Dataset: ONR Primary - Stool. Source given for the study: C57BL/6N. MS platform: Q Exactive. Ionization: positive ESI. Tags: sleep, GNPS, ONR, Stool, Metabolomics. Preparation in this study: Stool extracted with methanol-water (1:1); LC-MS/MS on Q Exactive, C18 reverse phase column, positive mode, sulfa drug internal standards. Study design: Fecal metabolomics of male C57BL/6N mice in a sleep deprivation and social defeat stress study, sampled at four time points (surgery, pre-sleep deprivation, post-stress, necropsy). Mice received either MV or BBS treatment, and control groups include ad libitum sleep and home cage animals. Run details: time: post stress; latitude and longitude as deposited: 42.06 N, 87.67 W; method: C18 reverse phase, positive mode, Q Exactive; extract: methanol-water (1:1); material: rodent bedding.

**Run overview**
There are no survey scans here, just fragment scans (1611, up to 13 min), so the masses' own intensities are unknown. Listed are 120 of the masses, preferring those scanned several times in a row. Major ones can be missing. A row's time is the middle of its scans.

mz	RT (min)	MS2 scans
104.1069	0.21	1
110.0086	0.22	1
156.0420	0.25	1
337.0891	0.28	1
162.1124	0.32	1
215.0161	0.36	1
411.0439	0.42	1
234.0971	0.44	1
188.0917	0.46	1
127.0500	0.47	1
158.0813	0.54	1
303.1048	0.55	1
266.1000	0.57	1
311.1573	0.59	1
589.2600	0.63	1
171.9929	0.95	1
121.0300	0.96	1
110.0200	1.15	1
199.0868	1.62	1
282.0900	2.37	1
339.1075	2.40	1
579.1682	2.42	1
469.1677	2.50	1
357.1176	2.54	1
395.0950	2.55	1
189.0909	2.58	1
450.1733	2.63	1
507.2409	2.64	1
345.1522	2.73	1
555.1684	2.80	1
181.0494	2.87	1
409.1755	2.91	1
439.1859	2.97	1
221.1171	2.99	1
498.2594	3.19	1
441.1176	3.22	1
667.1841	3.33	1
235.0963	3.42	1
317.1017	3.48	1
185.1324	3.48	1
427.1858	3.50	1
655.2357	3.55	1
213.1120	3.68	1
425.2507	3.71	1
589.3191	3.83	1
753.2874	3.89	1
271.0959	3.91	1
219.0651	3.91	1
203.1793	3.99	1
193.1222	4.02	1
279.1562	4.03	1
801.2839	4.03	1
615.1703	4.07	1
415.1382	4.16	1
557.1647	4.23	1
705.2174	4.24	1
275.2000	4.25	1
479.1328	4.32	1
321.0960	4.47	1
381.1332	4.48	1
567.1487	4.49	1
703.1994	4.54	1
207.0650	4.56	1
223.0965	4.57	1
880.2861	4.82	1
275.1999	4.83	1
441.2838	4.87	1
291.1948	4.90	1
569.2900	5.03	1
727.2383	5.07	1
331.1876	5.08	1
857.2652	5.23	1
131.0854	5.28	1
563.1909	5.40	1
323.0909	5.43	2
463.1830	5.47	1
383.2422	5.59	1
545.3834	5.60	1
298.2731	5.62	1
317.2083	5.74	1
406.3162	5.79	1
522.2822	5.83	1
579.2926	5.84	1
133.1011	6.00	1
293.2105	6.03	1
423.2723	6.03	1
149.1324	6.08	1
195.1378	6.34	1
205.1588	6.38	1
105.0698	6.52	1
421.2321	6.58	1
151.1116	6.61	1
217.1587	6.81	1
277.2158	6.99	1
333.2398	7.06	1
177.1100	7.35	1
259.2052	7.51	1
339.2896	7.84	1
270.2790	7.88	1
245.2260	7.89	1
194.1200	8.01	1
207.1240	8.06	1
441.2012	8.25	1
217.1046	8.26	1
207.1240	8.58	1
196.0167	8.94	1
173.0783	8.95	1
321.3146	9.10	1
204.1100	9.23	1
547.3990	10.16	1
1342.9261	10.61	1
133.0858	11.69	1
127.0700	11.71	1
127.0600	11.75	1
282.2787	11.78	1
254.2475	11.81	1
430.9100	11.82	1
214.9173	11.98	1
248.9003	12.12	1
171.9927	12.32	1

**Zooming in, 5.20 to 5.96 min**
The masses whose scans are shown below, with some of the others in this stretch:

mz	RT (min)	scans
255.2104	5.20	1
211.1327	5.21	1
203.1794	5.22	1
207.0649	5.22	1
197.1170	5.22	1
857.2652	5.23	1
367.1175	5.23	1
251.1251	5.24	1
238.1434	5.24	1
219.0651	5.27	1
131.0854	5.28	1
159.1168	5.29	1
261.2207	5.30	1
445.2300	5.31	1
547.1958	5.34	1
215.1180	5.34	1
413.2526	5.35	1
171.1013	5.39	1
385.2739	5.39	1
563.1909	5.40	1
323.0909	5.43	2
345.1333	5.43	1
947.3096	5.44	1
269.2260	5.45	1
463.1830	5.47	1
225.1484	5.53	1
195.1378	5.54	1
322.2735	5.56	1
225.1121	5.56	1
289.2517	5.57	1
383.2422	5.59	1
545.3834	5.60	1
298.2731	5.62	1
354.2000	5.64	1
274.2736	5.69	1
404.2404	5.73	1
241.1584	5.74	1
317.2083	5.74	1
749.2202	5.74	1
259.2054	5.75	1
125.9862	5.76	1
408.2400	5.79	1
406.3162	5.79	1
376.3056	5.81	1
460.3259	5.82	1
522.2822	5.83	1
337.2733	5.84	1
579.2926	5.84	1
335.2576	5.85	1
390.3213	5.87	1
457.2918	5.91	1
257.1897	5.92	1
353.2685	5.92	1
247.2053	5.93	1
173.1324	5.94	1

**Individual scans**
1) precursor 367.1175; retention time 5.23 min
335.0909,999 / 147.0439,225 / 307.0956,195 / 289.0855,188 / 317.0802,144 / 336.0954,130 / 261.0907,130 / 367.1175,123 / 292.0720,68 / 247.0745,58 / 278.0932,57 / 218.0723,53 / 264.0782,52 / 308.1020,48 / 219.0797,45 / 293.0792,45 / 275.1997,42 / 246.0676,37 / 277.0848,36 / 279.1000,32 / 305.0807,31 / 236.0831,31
The ion is C21H19O6+. Confidence 0.99.

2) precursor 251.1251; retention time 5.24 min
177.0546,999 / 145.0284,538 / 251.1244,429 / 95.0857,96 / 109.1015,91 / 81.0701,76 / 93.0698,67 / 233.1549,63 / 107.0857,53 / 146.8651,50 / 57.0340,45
The ion is C12H20NaO4+. Another ion of the same compound would help confirm this. Much of the strong signal is not assigned to this ion.

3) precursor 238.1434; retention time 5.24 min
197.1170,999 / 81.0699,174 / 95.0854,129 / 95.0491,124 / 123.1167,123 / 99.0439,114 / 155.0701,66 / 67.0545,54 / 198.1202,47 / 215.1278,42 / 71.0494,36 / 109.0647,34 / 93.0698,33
The ion is C13H20NO3+. Another ion of the same compound would help confirm this. Confidence 0.96.

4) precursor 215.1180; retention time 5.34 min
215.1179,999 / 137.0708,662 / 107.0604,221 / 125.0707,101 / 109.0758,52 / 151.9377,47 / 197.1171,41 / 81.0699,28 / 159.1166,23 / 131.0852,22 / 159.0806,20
Fragments: 137.0708 C7H9N2O+, 125.0707 C6H9N2O+, 109.0758 C6H9N2+, 107.0604 C6H7N2+. Ion C13H15N2O+, likely [M+H]+ of C13H14N2O; structure open. Confidence 0.95.

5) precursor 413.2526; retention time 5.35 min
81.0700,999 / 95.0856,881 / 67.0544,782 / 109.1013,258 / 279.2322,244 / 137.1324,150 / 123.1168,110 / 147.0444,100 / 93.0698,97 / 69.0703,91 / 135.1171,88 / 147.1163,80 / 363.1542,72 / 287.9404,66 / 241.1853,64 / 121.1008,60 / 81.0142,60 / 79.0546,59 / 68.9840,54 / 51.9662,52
Ion C22H37O7+, likely [M+H]+ of C22H36O7; structure open. Confidence 0.94.

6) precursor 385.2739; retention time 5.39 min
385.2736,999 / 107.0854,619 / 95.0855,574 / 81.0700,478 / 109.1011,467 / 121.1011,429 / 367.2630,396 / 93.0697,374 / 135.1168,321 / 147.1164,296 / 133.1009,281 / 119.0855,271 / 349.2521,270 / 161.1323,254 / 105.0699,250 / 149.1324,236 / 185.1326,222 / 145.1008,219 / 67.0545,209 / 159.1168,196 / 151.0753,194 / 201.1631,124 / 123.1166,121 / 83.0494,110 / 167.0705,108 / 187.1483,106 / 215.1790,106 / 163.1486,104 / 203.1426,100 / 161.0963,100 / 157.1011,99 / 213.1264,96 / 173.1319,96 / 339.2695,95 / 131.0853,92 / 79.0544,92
Putatively terpestacin (C25H38O4, [M+H-H2O]+): CC1=CCC2(C)C(=O)C(O)=C(C(C)CO)C2CC=C(C)C(O)CCC(C)=CCC1

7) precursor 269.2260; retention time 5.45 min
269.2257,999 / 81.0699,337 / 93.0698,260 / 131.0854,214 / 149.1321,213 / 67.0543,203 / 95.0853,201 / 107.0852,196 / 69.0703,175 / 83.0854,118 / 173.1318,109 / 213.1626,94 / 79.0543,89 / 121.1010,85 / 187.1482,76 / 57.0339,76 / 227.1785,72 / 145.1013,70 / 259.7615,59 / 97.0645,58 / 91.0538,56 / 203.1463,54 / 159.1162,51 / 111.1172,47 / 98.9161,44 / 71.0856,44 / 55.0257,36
Precursor loses C3H6 to 227.1785, C4H8 to 213.1626. Fragments: 131.0854 C10H11+, 93.0698 C7H9+, 81.0699 C6H9+. Ion C20H29+, likely [M+H-2H2O]+ of C20H32O2; structure open. Confidence 0.81.

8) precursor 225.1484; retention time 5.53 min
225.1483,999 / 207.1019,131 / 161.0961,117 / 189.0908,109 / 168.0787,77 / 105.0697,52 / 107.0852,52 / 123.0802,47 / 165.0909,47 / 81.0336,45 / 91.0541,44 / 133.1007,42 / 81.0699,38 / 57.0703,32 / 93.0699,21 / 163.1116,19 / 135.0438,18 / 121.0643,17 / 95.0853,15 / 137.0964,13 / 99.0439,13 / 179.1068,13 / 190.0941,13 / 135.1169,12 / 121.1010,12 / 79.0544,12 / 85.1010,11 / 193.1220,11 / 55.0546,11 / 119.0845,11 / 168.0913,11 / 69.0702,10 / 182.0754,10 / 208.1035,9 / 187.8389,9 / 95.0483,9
Precursor loses C2H6O to 179.1068. Tentative composition C13H21O3+. Confidence 0.84.
Structure candidates for C13H20O3 [M+H]+, most likely first: 0.26 Methyl jasmonate, CCC=CCC1C(=O)CCC1CC(=O)OC | 0.07 CCOC(=O)C1OC12C=C(C)CC(C)(C)C2 | 0.67 other

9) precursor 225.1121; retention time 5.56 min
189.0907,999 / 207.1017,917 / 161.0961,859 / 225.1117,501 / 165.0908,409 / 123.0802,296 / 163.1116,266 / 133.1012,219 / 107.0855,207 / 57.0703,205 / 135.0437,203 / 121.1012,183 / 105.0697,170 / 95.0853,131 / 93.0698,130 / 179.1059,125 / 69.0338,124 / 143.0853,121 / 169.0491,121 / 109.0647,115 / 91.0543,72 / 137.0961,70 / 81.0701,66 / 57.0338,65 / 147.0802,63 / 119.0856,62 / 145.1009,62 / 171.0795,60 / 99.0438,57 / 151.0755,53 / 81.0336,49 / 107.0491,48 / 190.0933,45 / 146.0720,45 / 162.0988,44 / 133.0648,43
Ion C12H17O4+, likely [M+H]+ of C12H16O4; structure open. Confidence 0.72.

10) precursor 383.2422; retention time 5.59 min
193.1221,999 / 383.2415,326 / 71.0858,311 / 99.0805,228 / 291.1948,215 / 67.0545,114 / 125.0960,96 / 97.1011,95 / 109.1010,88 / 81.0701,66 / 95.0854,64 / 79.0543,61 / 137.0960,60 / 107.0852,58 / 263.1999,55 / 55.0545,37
Fragments: 291.1948 C18H27O3+, 193.1221 C12H17O2+, 125.0960 C8H13O+, 99.0805 C6H11O+, 71.0858 C5H11+, 67.0545 C5H7+. Tentative composition C21H35O6+. Confidence 0.78.

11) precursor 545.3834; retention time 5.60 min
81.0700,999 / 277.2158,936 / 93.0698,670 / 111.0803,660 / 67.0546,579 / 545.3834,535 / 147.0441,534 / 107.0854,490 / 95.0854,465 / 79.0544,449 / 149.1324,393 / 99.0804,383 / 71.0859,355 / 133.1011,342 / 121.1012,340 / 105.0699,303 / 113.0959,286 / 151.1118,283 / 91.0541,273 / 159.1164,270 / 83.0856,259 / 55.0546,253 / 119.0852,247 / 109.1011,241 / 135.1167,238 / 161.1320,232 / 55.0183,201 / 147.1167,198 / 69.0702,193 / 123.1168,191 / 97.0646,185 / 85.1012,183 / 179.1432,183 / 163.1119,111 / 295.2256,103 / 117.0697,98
Assigned ions: 277.2158 C18H29O2+, 111.0803 C7H11O+, 93.0698 C7H9+, 81.0700 C6H9+. The ion is C33H53O6+. Confidence 0.91.

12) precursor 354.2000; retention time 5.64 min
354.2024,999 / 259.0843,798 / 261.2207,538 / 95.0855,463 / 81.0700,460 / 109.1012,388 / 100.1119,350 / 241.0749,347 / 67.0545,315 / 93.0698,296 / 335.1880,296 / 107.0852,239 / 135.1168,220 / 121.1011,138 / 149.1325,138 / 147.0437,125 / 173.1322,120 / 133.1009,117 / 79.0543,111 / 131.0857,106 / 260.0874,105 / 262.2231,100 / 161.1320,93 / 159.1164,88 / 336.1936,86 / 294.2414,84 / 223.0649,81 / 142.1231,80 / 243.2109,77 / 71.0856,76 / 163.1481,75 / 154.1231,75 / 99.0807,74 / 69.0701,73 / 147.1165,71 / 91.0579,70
Low-mass fragments fit 109.1012 C8H13+, 100.1119 C6H14N+, 95.0855 C7H11+, 81.0700 C6H9+, 67.0545 C5H7+.

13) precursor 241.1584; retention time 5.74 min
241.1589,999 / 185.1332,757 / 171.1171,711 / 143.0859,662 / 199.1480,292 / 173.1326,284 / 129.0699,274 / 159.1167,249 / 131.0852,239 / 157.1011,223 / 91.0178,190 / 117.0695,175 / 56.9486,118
The ion is C17H21O+. Confidence 0.97.

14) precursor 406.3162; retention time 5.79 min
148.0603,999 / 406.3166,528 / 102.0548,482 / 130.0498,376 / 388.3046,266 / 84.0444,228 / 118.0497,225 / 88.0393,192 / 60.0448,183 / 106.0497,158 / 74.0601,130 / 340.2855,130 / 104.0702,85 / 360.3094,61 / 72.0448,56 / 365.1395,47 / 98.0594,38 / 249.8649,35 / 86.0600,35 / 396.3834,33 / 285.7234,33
Peaks explained: 388.3046 C21H42NO5+, 148.0603 C5H10NO4+, 130.0498 C5H8NO3+, 102.0548 C4H8NO2+. Ion C21H44NO6+, likely [M+H]+ of C21H43NO6; structure open. Confidence 0.97.

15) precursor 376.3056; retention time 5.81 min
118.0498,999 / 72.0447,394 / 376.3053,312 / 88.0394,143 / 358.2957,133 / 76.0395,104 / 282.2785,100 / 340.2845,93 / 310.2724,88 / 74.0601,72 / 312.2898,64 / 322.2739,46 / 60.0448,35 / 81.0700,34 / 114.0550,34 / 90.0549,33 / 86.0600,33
The ion is C20H42NO5+. Confidence 1.00. Class: Carboxylic acids and derivatives.

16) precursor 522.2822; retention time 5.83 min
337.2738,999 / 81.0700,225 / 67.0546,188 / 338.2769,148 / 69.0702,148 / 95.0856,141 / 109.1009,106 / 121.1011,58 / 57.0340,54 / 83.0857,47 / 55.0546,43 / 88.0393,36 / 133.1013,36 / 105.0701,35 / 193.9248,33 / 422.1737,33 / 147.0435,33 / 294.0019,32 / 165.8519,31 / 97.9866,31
Assigned product ions: 337.2738 C21H37O3+, 81.0700 C6H9+. The ion is C24H45NO9P+. Confidence 0.99. Class: Glycerophospholipids.

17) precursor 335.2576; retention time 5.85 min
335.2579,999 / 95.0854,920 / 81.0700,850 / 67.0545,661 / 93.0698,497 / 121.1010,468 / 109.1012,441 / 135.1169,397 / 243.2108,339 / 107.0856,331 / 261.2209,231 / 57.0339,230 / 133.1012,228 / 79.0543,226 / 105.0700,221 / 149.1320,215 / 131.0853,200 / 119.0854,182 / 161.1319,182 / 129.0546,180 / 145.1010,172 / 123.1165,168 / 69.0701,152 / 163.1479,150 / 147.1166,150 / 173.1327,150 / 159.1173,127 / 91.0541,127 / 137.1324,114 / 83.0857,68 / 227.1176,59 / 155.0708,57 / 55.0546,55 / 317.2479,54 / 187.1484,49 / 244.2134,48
Assigned ions: 121.1010 C9H13+, 109.1012 C8H13+, 95.0854 C7H11+, 93.0698 C7H9+, 81.0700 C6H9+, 67.0545 C5H7+. The ion is C21H35O3+. Confidence 1.00.

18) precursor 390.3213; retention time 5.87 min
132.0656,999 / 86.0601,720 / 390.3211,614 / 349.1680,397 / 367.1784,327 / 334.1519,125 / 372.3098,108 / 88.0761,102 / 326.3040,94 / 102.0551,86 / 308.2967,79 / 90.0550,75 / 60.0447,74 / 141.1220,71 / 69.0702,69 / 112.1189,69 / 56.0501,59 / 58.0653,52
Assigned ions: 372.3098 C21H42NO4+, 132.0656 C5H10NO3+, 86.0601 C4H8NO+. Ion C21H44NO5+, likely [M+H]+ of C21H43NO5; structure open. Confidence 0.93.

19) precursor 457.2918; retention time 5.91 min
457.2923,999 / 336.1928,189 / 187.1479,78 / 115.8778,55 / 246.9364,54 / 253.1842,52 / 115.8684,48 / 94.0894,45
Tentative composition C26H42NaO5+. Another ion of the same compound would help confirm this. Confidence 0.87.

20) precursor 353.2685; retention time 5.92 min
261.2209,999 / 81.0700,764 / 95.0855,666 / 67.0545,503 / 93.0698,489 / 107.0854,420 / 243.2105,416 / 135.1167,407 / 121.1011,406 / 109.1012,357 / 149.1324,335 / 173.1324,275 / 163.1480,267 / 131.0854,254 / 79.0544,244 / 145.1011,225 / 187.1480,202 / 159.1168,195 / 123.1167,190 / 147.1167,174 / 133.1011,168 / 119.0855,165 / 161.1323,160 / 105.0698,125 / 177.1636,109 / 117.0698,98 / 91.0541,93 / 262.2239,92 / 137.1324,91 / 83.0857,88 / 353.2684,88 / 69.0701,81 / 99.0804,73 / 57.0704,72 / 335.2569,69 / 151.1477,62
Fragments: 261.2209 C18H29O+, 81.0700 C6H9+. Lipid MG 18:3 (C21H36O4, [M+H]+); chains and positions are not fixed. Confidence 0.93.

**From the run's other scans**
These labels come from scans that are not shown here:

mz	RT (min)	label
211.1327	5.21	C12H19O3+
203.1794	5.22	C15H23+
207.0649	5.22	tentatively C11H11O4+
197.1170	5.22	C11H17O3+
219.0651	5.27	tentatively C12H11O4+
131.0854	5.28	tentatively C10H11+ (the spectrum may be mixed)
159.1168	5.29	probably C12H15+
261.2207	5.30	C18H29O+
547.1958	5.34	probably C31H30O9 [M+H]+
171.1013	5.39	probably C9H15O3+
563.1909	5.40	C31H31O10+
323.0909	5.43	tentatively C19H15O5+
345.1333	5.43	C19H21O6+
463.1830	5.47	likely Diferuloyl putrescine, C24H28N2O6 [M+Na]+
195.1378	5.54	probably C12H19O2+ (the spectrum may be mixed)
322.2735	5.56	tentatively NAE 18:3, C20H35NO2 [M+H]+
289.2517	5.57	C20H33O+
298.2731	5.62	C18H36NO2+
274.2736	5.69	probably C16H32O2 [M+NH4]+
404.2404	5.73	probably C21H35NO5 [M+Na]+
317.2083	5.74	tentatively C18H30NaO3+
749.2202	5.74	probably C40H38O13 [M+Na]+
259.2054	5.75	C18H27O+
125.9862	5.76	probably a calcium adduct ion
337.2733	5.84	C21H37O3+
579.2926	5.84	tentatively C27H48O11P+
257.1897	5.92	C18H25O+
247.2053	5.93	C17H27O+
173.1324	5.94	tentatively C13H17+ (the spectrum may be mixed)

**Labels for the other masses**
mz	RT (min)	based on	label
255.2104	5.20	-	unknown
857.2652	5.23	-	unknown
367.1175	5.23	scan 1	C21H19O6+
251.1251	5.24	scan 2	probably C12H20NaO4+ (the spectrum may be mixed)
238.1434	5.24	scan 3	probably C13H20NO3+
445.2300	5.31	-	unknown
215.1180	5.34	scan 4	probably C13H14N2O [M+H]+
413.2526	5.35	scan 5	probably C22H36O7 [M+H]+
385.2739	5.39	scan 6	putatively terpestacin, C25H38O4 [M+H-H2O]+
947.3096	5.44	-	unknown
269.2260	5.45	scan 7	probably C20H32O2 [M+H-2H2O]+
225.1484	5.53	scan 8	tentatively C13H21O3+
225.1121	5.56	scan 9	probably C12H16O4 [M+H]+
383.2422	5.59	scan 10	tentatively C21H35O6+
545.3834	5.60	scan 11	C33H53O6+
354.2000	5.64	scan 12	unknown
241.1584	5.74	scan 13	C17H21O+
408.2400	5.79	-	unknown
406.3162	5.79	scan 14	probably C21H43NO6 [M+H]+
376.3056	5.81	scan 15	C20H42NO5+
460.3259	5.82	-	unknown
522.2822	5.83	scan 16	C24H45NO9P+
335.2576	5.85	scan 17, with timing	probably [M+H-H2O]+ of the molecule that gives 353.2685 (MG 18:3)
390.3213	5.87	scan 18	probably C21H43NO5 [M+H]+
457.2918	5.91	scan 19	tentatively C26H42NaO5+
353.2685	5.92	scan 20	MG 18:3, C21H36O4 [M+H]+

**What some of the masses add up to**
- At 5.92 min, 2 masses probably come from one molecule, MG 18:3 (C21H36O4): 353.2685 [M+H]+ and 335.2576 [M+H-H2O]+.